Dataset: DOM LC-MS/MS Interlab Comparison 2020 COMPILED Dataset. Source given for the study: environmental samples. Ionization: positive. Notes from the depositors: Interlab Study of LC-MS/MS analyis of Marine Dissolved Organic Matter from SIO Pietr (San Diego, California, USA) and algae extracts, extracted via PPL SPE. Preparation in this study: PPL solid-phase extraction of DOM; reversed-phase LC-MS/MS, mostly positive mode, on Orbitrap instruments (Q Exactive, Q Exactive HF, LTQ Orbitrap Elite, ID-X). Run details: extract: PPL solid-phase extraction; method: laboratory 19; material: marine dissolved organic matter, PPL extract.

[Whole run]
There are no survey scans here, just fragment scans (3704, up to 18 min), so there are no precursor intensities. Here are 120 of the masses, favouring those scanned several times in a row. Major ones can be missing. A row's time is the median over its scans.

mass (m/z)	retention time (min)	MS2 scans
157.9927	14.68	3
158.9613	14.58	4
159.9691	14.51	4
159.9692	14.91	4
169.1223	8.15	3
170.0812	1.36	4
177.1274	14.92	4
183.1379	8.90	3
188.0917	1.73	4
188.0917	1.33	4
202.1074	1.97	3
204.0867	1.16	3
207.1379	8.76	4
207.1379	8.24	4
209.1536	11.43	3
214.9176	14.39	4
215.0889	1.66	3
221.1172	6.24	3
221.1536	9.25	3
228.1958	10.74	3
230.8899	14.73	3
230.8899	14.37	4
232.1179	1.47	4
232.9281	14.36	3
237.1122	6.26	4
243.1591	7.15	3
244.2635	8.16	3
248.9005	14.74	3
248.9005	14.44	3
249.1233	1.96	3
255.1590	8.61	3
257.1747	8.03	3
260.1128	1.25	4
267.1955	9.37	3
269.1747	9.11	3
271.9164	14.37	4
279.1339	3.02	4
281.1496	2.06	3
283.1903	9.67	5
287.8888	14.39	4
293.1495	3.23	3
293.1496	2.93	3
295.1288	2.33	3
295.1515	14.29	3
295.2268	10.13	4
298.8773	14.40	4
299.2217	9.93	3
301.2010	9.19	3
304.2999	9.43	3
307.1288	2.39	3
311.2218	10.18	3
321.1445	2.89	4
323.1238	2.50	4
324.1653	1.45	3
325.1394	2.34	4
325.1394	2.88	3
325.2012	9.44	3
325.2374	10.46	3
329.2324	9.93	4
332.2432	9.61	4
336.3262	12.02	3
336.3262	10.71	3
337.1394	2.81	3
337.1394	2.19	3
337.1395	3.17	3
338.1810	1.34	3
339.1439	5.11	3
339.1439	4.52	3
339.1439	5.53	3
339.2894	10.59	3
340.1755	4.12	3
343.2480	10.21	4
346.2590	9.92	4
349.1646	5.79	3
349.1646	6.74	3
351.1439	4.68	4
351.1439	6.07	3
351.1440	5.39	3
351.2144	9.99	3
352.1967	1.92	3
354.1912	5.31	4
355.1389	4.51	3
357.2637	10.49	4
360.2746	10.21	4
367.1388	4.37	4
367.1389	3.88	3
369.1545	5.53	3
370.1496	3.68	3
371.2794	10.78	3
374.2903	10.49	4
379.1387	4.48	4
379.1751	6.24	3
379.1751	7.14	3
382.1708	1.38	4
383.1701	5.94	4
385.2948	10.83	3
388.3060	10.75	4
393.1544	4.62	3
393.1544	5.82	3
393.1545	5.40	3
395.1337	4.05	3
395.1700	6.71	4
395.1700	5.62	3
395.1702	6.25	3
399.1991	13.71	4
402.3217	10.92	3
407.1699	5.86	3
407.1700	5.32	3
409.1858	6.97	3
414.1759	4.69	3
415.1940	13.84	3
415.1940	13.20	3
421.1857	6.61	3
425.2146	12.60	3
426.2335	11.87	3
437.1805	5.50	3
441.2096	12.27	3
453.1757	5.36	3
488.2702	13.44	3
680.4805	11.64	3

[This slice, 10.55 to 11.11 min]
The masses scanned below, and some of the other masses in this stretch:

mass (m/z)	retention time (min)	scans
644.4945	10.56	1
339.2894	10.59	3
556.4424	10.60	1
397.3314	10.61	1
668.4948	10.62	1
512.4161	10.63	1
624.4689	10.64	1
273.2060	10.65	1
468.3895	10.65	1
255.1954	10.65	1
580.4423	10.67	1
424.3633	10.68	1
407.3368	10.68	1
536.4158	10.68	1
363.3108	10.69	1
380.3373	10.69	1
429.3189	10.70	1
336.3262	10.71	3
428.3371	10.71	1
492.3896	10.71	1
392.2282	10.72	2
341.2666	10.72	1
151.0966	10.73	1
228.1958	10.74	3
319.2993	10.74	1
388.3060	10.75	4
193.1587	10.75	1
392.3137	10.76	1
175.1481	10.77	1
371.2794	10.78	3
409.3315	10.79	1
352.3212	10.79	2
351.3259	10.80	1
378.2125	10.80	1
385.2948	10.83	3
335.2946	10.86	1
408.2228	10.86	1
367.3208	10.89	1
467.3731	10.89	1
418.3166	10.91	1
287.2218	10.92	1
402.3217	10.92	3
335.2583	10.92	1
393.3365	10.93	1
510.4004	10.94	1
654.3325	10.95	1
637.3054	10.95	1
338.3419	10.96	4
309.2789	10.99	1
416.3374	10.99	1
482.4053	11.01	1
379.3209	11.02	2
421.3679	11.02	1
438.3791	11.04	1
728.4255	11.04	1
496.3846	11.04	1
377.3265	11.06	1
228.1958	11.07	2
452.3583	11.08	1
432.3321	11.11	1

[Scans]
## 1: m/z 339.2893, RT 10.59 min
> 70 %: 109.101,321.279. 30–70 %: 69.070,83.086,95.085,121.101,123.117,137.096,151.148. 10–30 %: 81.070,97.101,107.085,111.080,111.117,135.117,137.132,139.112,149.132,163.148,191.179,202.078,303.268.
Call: Level 3: related to FA 18:1, with +C3H4O (+56.0262 Da). So [M+H]+ of C21H38O3. The formula is firmer than the structure.
Annotated peaks: 321.279 C21H37O2+ | 303.268 C21H35O+ | 191.179 C14H23+ | 163.148 C12H19+ | 151.148 C11H19+ | 149.132 C11H17+ | 139.112 C9H15O+ | 137.132 C10H17+ | 137.096 C9H13O+ | 135.117 C10H15+ | 123.117 C9H15+ | 111.117 C8H15+ | 111.080 C7H11O+ | 109.101 C8H13+ | 107.085 C8H11+ | 97.101 C7H13+ | 95.085 C7H11+ | 83.086 C6H11+ | 81.070 C6H9+ | 69.070 C5H9+

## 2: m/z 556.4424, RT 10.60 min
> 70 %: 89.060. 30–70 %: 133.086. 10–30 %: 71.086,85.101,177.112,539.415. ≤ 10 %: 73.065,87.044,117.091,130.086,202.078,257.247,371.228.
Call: The ion is C28H62NO9+. Likely class: Organooxygen compounds.
Annotated peaks: 539.415 C28H59O9+ | 371.228 C16H35O9+ | 257.247 C16H33O2+ | 177.112 C8H17O4+ | 133.086 C6H13O3+ | 117.091 C6H13O2+ | 89.060 C4H9O2+ | 87.044 C4H7O2+ | 85.101 C6H13+ | 73.065 C4H9O+ | 71.086 C5H11+

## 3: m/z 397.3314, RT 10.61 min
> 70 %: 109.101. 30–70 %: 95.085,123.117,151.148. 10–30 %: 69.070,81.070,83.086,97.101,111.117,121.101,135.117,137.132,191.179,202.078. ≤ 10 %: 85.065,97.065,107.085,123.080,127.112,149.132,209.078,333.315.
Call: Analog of FA 22:1; mass difference +58.0055, +C2H2O2. So [M+H]+ of C24H44O4. The scaffold is a hypothesis.
Annotated peaks: 191.179 C14H23+ | 151.148 C11H19+ | 149.132 C11H17+ | 137.132 C10H17+ | 135.117 C10H15+ | 127.112 C8H15O+ | 123.117 C9H15+ | 111.117 C8H15+ | 109.101 C8H13+ | 107.085 C8H11+ | 97.101 C7H13+ | 97.065 C6H9O+ | 95.085 C7H11+ | 85.065 C5H9O+ | 83.086 C6H11+ | 81.070 C6H9+ | 69.070 C5H9+

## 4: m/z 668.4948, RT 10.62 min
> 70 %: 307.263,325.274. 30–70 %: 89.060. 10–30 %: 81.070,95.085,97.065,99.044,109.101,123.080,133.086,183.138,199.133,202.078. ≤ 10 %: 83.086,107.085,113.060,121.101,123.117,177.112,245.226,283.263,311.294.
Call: Ion C34H70NO11+, likely [M+NH4]+ of C34H66O11; structure open.
Annotated peaks: 325.274 C20H37O3+ | 311.294 C20H39O2+ | 307.263 C20H35O2+ | 283.263 C18H35O2+ | 245.226 C18H29+ | 199.133 C11H19O3+ | 183.138 C11H19O2+ | 177.112 C8H17O4+ | 133.086 C6H13O3+ | 123.117 C9H15+ | 113.060 C6H9O2+ | 109.101 C8H13+ | 107.085 C8H11+ | 99.044 C5H7O2+ | 97.065 C6H9O+ | 95.085 C7H11+ | 89.060 C4H9O2+ | 83.086 C6H11+ | 81.070 C6H9+
Candidates for C34H66O11 [M+NH4]+, with the chance of each: CCCCCCC(O)CC=CCCCCCCCC(=O)OCCOCCOCCOCCOCCOCCOCCOCCO (in silico) 0.13 | not listed 0.87

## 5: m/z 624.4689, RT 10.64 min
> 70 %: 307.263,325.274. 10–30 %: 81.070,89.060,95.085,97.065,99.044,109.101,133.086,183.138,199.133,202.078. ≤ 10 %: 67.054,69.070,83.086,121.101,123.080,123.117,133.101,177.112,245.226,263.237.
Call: Ion C32H66NO10+, likely [M+NH4]+ of C32H62O10; structure open.
Annotated peaks: 325.274 C20H37O3+ | 307.263 C20H35O2+ | 263.237 C18H31O+ | 245.226 C18H29+ | 199.133 C11H19O3+ | 183.138 C11H19O2+ | 177.112 C8H17O4+ | 133.101 C10H13+ | 133.086 C6H13O3+ | 123.117 C9H15+ | 109.101 C8H13+ | 99.044 C5H7O2+ | 97.065 C6H9O+ | 95.085 C7H11+ | 89.060 C4H9O2+ | 83.086 C6H11+ | 81.070 C6H9+ | 69.070 C5H9+ | 67.054 C5H7+
Candidates for C32H62O10 [M+NH4]+, with the chance of each: CCCCCCC(O)CC=CCCCCCCCC(=O)OCCOCCOCCOCCOCCOCCOCCO (in silico) 0.10 | not listed 0.90

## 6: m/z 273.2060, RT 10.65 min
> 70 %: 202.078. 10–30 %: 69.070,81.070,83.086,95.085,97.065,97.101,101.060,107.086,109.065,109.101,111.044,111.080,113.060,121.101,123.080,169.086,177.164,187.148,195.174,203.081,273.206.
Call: The ion is C15H29O4+.
Annotated peaks: 273.206 C15H29O4+ (precursor) | 195.174 C13H23O+ | 187.148 C14H19+ | 177.164 C13H21+ | 113.060 C6H9O2+ | 111.080 C7H11O+ | 111.044 C6H7O2+ | 109.101 C8H13+ | 109.065 C7H9O+ | 107.086 C8H11+ | 101.060 C5H9O2+ | 97.101 C7H13+ | 97.065 C6H9O+ | 95.085 C7H11+ | 83.086 C6H11+ | 81.070 C6H9+ | 69.070 C5H9+

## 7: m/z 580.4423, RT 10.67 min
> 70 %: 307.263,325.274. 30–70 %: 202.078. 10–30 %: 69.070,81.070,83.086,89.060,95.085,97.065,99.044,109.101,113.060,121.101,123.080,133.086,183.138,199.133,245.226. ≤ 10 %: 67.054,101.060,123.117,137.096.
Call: Ion C30H62NO9+, likely [M+NH4]+ of C30H58O9; structure open.
Annotated peaks: 307.263 C20H35O2+ | 245.226 C18H29+ | 199.133 C11H19O3+ | 183.138 C11H19O2+ | 137.096 C9H13O+ | 133.086 C6H13O3+ | 123.117 C9H15+ | 113.060 C6H9O2+ | 109.101 C8H13+ | 101.060 C5H9O2+ | 99.044 C5H7O2+ | 97.065 C6H9O+ | 95.085 C7H11+ | 89.060 C4H9O2+ | 83.086 C6H11+ | 81.070 C6H9+ | 69.070 C5H9+ | 67.054 C5H7+
Candidates for C30H58O9 [M+NH4]+, with the chance of each: CCCCCCC(O)CC=CCCCCCCCC(=O)OCCOCCOCCOCCOCCOCCO (in silico) 0.09 | CCCCCCCCC1OC1CCCCCCCC(=O)OCCOCCOCCOCCOCCOCCO (in silico) 0.03 | not listed 0.88

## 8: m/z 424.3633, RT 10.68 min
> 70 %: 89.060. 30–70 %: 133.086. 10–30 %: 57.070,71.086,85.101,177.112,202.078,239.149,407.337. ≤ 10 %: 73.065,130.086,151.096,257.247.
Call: Likely Laureth-5, CCCCCCCCCCCCOCCOCCOCCOCCOCCO or a close isomer (C22H46O6, [M+NH4]+). Likely class: Organooxygen compounds.
Annotated peaks: 407.337 C22H47O6+ | 239.149 C10H23O6+ | 151.096 C6H15O4+ | 85.101 C6H13+ | 73.065 C4H9O+ | 71.086 C5H11+ | 57.070 C4H9+

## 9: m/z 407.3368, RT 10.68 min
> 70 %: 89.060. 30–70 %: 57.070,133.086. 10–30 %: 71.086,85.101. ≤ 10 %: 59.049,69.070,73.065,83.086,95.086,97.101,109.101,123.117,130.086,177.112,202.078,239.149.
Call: Comes out with scan 8, and together they fit one molecule, C22H46O6, as [M+NH4]+ there and [M+H]+ here. C22H46O6, [M+H]+: Laureth-5 or an isomer (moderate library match). CCCCCCCCCCCCOCCOCCOCCOCCOCCO Branching and double-bond position are not determined by this spectrum. Belongs to Organic oxygen compounds > Organooxygen compounds.
Annotated peaks: 239.149 C10H23O6+ | 97.101 C7H13+ | 85.101 C6H13+ | 83.086 C6H11+ | 73.065 C4H9O+ | 71.086 C5H11+ | 69.070 C5H9+ | 57.070 C4H9+

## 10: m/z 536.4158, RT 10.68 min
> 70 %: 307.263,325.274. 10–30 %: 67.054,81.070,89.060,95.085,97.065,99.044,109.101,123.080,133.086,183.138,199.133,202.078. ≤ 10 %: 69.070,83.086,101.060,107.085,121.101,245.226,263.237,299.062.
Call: Best ion formula, uncertain: C28H58NO8+.

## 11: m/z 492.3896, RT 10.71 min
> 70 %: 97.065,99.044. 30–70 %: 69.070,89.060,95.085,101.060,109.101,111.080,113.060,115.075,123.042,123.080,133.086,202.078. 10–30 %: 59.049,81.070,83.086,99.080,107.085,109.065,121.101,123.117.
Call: Ranked ion formulas (unconfirmed): C26H54NO7+, score 0.78. If right, neutral C26H50O7, [M+NH4]+. Under C26H54NO7+: assigned product ions: 123.117 C9H15+, 115.075 C6H11O2+, 113.060 C6H9O2+, 111.080 C7H11O+, 109.101 C8H13+, 109.065 C7H9O+, 107.085 C8H11+, 101.060 C5H9O2+, 99.080 C6H11O+, 99.044 C5H7O2+, 97.065 C6H9O+, 95.085 C7H11+, 83.086 C6H11+, 81.070 C6H9+, 69.070 C5H9+, 59.049 C3H7O+.

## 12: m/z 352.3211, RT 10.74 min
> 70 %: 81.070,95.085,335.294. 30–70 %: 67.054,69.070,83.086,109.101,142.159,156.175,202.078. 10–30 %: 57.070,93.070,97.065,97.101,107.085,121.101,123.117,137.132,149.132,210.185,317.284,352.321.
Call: The ion is C22H42NO2+.
Annotated peaks: 352.321 C22H42NO2+ (precursor) | 335.294 C22H39O2+ | 317.284 C22H37O+ | 210.185 C13H24NO+ | 156.175 C10H22N+ | 149.132 C11H17+ | 142.159 C9H20N+ | 137.132 C10H17+ | 123.117 C9H15+ | 109.101 C8H13+ | 107.085 C8H11+ | 97.101 C7H13+ | 97.065 C6H9O+ | 95.085 C7H11+ | 93.070 C7H9+ | 83.086 C6H11+ | 81.070 C6H9+ | 69.070 C5H9+ | 67.054 C5H7+ | 57.070 C4H9+

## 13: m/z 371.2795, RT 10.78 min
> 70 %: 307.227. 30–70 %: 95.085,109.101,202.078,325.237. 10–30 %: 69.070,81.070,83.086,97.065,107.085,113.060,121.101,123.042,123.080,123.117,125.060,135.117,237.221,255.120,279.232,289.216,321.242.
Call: Ion C21H39O5+, likely [M+H]+ of C21H38O5; structure open.
Annotated peaks: 325.237 C19H33O4+ | 321.242 C20H33O3+ | 307.227 C19H31O3+ | 289.216 C19H29O2+ | 279.232 C18H31O2+ | 237.221 C16H29O+ | 135.117 C10H15+ | 125.060 C7H9O2+ | 123.117 C9H15+ | 113.060 C6H9O2+ | 109.101 C8H13+ | 107.085 C8H11+ | 97.065 C6H9O+ | 95.085 C7H11+ | 83.086 C6H11+ | 81.070 C6H9+ | 69.070 C5H9+

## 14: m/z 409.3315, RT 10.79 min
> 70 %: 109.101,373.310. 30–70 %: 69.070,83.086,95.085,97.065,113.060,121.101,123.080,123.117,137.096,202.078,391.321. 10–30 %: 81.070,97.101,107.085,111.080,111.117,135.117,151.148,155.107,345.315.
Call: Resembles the [M+H]+ spectrum of tCFA15 (CC1=C(CCCCCCCCCCCCCCCO)C(C)(C)CCC1=O, m/z 365.3414); the precursor differs by +CO2. Formula C25H44O4, [M+H]+. The link is tentative.
Annotated peaks: 391.321 C25H43O3+ | 373.310 C25H41O2+ | 155.107 C9H15O2+ | 137.096 C9H13O+ | 135.117 C10H15+ | 123.117 C9H15+ | 113.060 C6H9O2+ | 111.117 C8H15+ | 111.080 C7H11O+ | 109.101 C8H13+ | 107.085 C8H11+ | 97.101 C7H13+ | 97.065 C6H9O+ | 95.085 C7H11+ | 83.086 C6H11+ | 81.070 C6H9+ | 69.070 C5H9+

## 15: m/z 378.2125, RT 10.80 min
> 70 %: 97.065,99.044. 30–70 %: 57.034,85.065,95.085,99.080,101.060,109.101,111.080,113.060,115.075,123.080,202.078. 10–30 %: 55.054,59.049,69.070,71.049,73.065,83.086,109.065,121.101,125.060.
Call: Ion C17H32NO8+, likely [M+NH4]+ of C17H28O8; structure open.
Annotated peaks: 125.060 C7H9O2+ | 115.075 C6H11O2+ | 113.060 C6H9O2+ | 111.080 C7H11O+ | 109.101 C8H13+ | 109.065 C7H9O+ | 101.060 C5H9O2+ | 99.080 C6H11O+ | 99.044 C5H7O2+ | 97.065 C6H9O+ | 95.085 C7H11+ | 85.065 C5H9O+ | 83.086 C6H11+ | 73.065 C4H9O+ | 71.049 C4H7O+ | 69.070 C5H9+ | 59.049 C3H7O+ | 57.034 C3H5O+ | 55.054 C4H7+
Candidates for C17H28O8 [M+NH4]+, with the chance of each: C(OCC(COCC1CO1)(COCC1CO1)COCC1CO1)C1CO1 0.13 | not listed 0.87

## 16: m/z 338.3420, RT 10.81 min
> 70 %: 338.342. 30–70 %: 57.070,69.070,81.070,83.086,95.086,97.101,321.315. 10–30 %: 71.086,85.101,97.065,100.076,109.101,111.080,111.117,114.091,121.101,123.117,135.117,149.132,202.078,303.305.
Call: Ion C22H44NO+, likely [M+H]+ of C22H43NO; structure open. Likely class: Fatty Acyls.
Annotated peaks: 338.342 C22H44NO+ (precursor) | 321.315 C22H41O+ | 303.305 C22H39+ | 149.132 C11H17+ | 135.117 C10H15+ | 123.117 C9H15+ | 114.091 C6H12NO+ | 111.117 C8H15+ | 111.080 C7H11O+ | 109.101 C8H13+ | 100.076 C5H10NO+ | 97.101 C7H13+ | 97.065 C6H9O+ | 95.086 C7H11+ | 85.101 C6H13+ | 83.086 C6H11+ | 81.070 C6H9+ | 71.086 C5H11+ | 69.070 C5H9+ | 57.070 C4H9+

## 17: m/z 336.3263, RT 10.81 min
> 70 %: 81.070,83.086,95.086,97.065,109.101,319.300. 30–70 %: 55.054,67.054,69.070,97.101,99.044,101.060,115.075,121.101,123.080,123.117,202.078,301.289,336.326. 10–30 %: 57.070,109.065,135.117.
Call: Ion C22H42NO+, likely [M+H]+ of C22H41NO; structure open.
Annotated peaks: 336.326 C22H42NO+ (precursor) | 319.300 C22H39O+ | 301.289 C22H37+ | 135.117 C10H15+ | 123.117 C9H15+ | 109.101 C8H13+ | 109.065 C7H9O+ | 97.101 C7H13+ | 97.065 C6H9O+ | 95.086 C7H11+ | 83.086 C6H11+ | 81.070 C6H9+ | 69.070 C5H9+ | 67.054 C5H7+ | 57.070 C4H9+ | 55.054 C4H7+

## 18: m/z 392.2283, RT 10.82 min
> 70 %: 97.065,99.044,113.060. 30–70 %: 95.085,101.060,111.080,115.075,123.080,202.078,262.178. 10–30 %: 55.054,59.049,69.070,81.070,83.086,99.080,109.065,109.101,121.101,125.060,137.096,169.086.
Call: Ion C18H34NO8+, likely [M+NH4]+ of C18H30O8; structure open. This scan alone may not settle the call.
Annotated peaks: 169.086 C9H13O3+ | 137.096 C9H13O+ | 125.060 C7H9O2+ | 115.075 C6H11O2+ | 113.060 C6H9O2+ | 111.080 C7H11O+ | 109.101 C8H13+ | 109.065 C7H9O+ | 101.060 C5H9O2+ | 99.080 C6H11O+ | 99.044 C5H7O2+ | 97.065 C6H9O+ | 95.085 C7H11+ | 83.086 C6H11+ | 81.070 C6H9+ | 69.070 C5H9+ | 59.049 C3H7O+ | 55.054 C4H7+
Candidates for C18H30O8 [M+NH4]+, with the chance of each: CC(OCC1CO1)C(OCC1CO1)C(OCC1CO1)C(C)OCC1CO1 0.07 | C(OCC(COCC1CO1)C(COCC1CO1)COCC1CO1)C1CO1 0.04 | not listed 0.89

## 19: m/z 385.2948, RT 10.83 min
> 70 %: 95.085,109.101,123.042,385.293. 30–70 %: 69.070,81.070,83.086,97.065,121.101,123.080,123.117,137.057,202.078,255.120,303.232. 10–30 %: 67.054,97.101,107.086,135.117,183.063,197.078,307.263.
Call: Best ion formula, uncertain: C22H41O5+.
Annotated peaks: 385.293 C22H41O5+ (precursor) | 307.263 C20H35O2+ | 303.232 C20H31O2+ | 135.117 C10H15+ | 123.117 C9H15+ | 109.101 C8H13+ | 107.086 C8H11+ | 97.101 C7H13+ | 97.065 C6H9O+ | 95.085 C7H11+ | 83.086 C6H11+ | 81.070 C6H9+ | 69.070 C5H9+ | 67.054 C5H7+

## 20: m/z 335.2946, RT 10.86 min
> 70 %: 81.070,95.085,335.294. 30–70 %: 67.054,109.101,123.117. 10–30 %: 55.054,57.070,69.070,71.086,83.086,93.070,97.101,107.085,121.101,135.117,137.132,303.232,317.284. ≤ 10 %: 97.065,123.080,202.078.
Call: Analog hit: FA 20:2;O | [M+H-H2O]+ | delta +28.0313 | +C2H4. That gives C22H39O2+. Likely change: C2H4 more (chain two carbons longer, or two methyls).
Annotated peaks: 335.294 C22H39O2+ (precursor) | 317.284 C22H37O+ | 137.132 C10H17+ | 135.117 C10H15+ | 123.117 C9H15+ | 109.101 C8H13+ | 107.085 C8H11+ | 97.101 C7H13+ | 97.065 C6H9O+ | 95.085 C7H11+ | 93.070 C7H9+ | 83.086 C6H11+ | 81.070 C6H9+ | 71.086 C5H11+ | 69.070 C5H9+ | 67.054 C5H7+ | 57.070 C4H9+ | 55.054 C4H7+

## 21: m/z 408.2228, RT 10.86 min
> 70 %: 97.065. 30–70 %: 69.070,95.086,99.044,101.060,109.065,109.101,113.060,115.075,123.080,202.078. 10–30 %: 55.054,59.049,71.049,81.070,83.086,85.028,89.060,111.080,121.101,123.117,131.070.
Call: Ion C18H34NO9+, likely [M+NH4]+ of C18H30O9; structure open.
Annotated peaks: 131.070 C6H11O3+ | 123.117 C9H15+ | 115.075 C6H11O2+ | 113.060 C6H9O2+ | 111.080 C7H11O+ | 109.101 C8H13+ | 109.065 C7H9O+ | 101.060 C5H9O2+ | 99.044 C5H7O2+ | 97.065 C6H9O+ | 95.086 C7H11+ | 89.060 C4H9O2+ | 85.028 C4H5O2+ | 83.086 C6H11+ | 81.070 C6H9+ | 71.049 C4H7O+ | 69.070 C5H9+ | 59.049 C3H7O+ | 55.054 C4H7+

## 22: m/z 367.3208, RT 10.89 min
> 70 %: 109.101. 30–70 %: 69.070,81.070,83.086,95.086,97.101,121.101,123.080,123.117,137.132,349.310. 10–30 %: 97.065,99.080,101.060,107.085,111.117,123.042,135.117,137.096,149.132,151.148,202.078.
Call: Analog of FA 22:1; mass difference +27.9949, +CO. That gives C23H42O3 ([M+H]+). The formula is firmer than the structure.
Annotated peaks: 349.310 C23H41O2+ | 151.148 C11H19+ | 149.132 C11H17+ | 137.132 C10H17+ | 137.096 C9H13O+ | 135.117 C10H15+ | 123.117 C9H15+ | 111.117 C8H15+ | 109.101 C8H13+ | 107.085 C8H11+ | 99.080 C6H11O+ | 97.101 C7H13+ | 97.065 C6H9O+ | 95.086 C7H11+ | 83.086 C6H11+ | 81.070 C6H9+ | 69.070 C5H9+

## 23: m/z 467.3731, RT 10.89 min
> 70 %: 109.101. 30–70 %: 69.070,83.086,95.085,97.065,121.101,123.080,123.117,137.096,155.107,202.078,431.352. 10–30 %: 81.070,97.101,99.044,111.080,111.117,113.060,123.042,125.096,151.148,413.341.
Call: Best ion formula, uncertain: C28H51O5+.
Annotated peaks: 431.352 C28H47O3+ | 413.341 C28H45O2+ | 155.107 C9H15O2+ | 151.148 C11H19+ | 137.096 C9H13O+ | 125.096 C8H13O+ | 123.117 C9H15+ | 113.060 C6H9O2+ | 111.117 C8H15+ | 111.080 C7H11O+ | 109.101 C8H13+ | 99.044 C5H7O2+ | 97.101 C7H13+ | 97.065 C6H9O+ | 95.085 C7H11+ | 83.086 C6H11+ | 81.070 C6H9+ | 69.070 C5H9+

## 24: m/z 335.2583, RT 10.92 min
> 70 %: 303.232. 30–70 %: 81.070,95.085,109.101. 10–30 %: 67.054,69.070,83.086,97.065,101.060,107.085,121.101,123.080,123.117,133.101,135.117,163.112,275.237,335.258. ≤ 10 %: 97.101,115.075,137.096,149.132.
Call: The ion is C21H35O3+.
Annotated peaks: 335.258 C21H35O3+ (precursor) | 303.232 C20H31O2+ | 275.237 C19H31O+ | 163.112 C11H15O+ | 149.132 C11H17+ | 137.096 C9H13O+ | 135.117 C10H15+ | 133.101 C10H13+ | 123.117 C9H15+ | 115.075 C6H11O2+ | 109.101 C8H13+ | 107.085 C8H11+ | 101.060 C5H9O2+ | 97.101 C7H13+ | 97.065 C6H9O+ | 95.085 C7H11+ | 83.086 C6H11+ | 81.070 C6H9+ | 69.070 C5H9+ | 67.054 C5H7+

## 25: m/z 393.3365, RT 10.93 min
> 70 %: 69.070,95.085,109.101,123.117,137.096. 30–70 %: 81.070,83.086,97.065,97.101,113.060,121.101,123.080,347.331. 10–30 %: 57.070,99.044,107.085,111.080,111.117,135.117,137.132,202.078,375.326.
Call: Best ion formula, uncertain: C25H45O3+.
Annotated peaks: 375.326 C25H43O2+ | 347.331 C24H43O+ | 137.132 C10H17+ | 137.096 C9H13O+ | 135.117 C10H15+ | 123.117 C9H15+ | 113.060 C6H9O2+ | 111.117 C8H15+ | 111.080 C7H11O+ | 109.101 C8H13+ | 107.085 C8H11+ | 99.044 C5H7O2+ | 97.101 C7H13+ | 97.065 C6H9O+ | 95.085 C7H11+ | 83.086 C6H11+ | 81.070 C6H9+ | 69.070 C5H9+ | 57.070 C4H9+

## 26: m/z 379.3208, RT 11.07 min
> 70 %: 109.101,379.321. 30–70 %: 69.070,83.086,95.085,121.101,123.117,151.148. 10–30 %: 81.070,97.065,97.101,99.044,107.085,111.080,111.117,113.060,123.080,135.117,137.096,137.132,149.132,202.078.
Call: Best ion formula, uncertain: C24H43O3+.
Annotated peaks: 379.321 C24H43O3+ (precursor) | 151.148 C11H19+ | 149.132 C11H17+ | 137.132 C10H17+ | 137.096 C9H13O+ | 135.117 C10H15+ | 123.117 C9H15+ | 113.060 C6H9O2+ | 111.117 C8H15+ | 111.080 C7H11O+ | 109.101 C8H13+ | 107.085 C8H11+ | 99.044 C5H7O2+ | 97.101 C7H13+ | 97.065 C6H9O+ | 95.085 C7H11+ | 83.086 C6H11+ | 81.070 C6H9+ | 69.070 C5H9+

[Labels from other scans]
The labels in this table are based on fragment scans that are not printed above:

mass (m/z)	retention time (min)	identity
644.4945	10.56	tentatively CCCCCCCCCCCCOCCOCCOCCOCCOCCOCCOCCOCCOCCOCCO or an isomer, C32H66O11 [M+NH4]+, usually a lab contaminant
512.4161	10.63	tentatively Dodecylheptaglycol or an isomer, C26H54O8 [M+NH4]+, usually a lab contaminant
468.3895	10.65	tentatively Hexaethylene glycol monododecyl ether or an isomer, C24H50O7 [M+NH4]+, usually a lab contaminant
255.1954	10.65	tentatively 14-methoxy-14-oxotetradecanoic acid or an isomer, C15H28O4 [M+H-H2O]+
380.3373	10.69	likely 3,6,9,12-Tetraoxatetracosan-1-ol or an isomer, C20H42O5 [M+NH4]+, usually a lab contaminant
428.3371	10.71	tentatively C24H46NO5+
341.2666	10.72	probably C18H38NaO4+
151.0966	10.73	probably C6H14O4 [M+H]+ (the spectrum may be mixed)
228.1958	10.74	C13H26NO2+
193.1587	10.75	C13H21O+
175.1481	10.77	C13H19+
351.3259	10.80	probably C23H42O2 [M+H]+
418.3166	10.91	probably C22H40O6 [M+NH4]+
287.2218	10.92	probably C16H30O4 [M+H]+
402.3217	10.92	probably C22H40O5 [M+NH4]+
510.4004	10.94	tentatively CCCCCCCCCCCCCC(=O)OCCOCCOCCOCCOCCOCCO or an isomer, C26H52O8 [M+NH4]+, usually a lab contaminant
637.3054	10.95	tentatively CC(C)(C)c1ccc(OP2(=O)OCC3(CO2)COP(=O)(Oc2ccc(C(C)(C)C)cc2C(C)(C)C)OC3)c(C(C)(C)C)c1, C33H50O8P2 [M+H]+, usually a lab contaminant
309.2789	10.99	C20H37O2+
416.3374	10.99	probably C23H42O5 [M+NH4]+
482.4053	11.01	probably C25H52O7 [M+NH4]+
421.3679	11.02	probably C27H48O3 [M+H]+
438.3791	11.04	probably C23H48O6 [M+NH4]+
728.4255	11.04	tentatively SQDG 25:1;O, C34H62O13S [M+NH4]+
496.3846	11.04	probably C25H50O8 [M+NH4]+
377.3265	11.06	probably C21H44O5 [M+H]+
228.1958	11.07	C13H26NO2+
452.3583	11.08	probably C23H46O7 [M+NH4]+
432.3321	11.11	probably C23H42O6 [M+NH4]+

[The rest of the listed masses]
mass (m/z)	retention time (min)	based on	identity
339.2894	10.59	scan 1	probably C21H38O3 [M+H]+
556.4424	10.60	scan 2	C28H62NO9+, in a PEG-type series, so probably a contaminant
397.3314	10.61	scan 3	probably C24H44O4 [M+H]+
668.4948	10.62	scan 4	probably C34H66O11 [M+NH4]+, in a PEG-type series, so probably a contaminant
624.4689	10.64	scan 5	probably C32H62O10 [M+NH4]+, in a PEG-type series, so probably a contaminant
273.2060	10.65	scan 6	C15H29O4+
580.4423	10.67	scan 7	probably C30H58O9 [M+NH4]+, in a PEG-type series, so probably a contaminant
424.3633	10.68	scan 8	likely Laureth-5 or an isomer, C22H46O6 [M+NH4]+, usually a lab contaminant
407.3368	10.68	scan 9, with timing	probably [M+H]+ of the molecule that gives 424.3633 (likely Laureth-5 or an isomer), usually a lab contaminant
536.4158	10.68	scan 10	tentatively C28H58NO8+, in a PEG-type series, so probably a contaminant
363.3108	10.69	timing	probably [M+H]+ of the molecule that gives 380.3373 (likely 3,6,9,12-Tetraoxatetracosan-1-ol or an isomer), usually a lab contaminant
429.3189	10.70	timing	probably [M+Na]+ of the molecule that gives 424.3633 (likely Laureth-5 or an isomer), usually a lab contaminant
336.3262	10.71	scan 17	probably C22H41NO [M+H]+
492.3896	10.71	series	probably a PEG-type polymer or detergent, one of a series 44.026 Da apart in neutral mass
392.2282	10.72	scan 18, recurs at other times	probably C18H30O8 [M+NH4]+ (perhaps background, or a peak's tail)
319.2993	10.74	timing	probably [M+H-NH3]+ of the molecule that gives 336.3262 (C22H41NO)
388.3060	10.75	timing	probably [M+NH4]+ of the molecule that gives 371.2794 (C21H38O5)
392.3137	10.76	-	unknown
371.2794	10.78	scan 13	probably C21H38O5 [M+H]+
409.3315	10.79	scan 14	probably C25H44O4 [M+H]+
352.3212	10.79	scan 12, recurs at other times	C22H42NO2+ (perhaps background, or a peak's tail)
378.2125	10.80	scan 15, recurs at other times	probably C17H28O8 [M+NH4]+ (perhaps background, or a peak's tail)
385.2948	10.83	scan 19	tentatively C22H41O5+
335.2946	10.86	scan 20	C22H39O2+
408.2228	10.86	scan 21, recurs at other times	probably C18H30O9 [M+NH4]+ (perhaps background, or a peak's tail)
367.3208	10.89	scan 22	probably C23H42O3 [M+H]+
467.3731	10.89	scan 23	tentatively C28H51O5+
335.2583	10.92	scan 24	C21H35O3+
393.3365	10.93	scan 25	tentatively C25H45O3+
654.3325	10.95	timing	probably [M+NH4]+ of the molecule that gives 637.3054 (C33H50O8P2), usually a lab contaminant
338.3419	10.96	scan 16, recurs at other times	probably C22H43NO [M+H]+ (perhaps background, or a peak's tail)
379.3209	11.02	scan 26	tentatively C24H43O3+

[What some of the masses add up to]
- At 10.68 min, 3 masses probably come from one molecule, likely Laureth-5 or an isomer (C22H46O6), usually a lab contaminant: 424.3633 [M+NH4]+, 407.3368 [M+H]+ and 429.3189 [M+Na]+.
- At 10.69 min, 2 masses probably come from one molecule, likely 3,6,9,12-Tetraoxatetracosan-1-ol or an isomer (C20H42O5), usually a lab contaminant: 380.3373 [M+NH4]+ and 363.3108 [M+H]+.
- At 10.71 min, 2 masses probably come from one molecule, C22H41NO: 336.3262 [M+H]+ and 319.2993 [M+H-NH3]+.
- At 10.78 min, 2 masses probably come from one molecule, C21H38O5: 371.2794 [M+H]+ and 388.3060 [M+NH4]+.
- At 10.95 min, 2 masses probably come from one molecule, tentatively CC(C)(C)c1ccc(OP2(=O)OCC3(CO2)COP(=O)(Oc2ccc(C(C)(C)C)cc2C(C)(C)C)OC3)c(C(C)(C)C)c1 (C33H50O8P2), usually a lab contaminant: 637.3054 [M+H]+ and 654.3325 [M+NH4]+.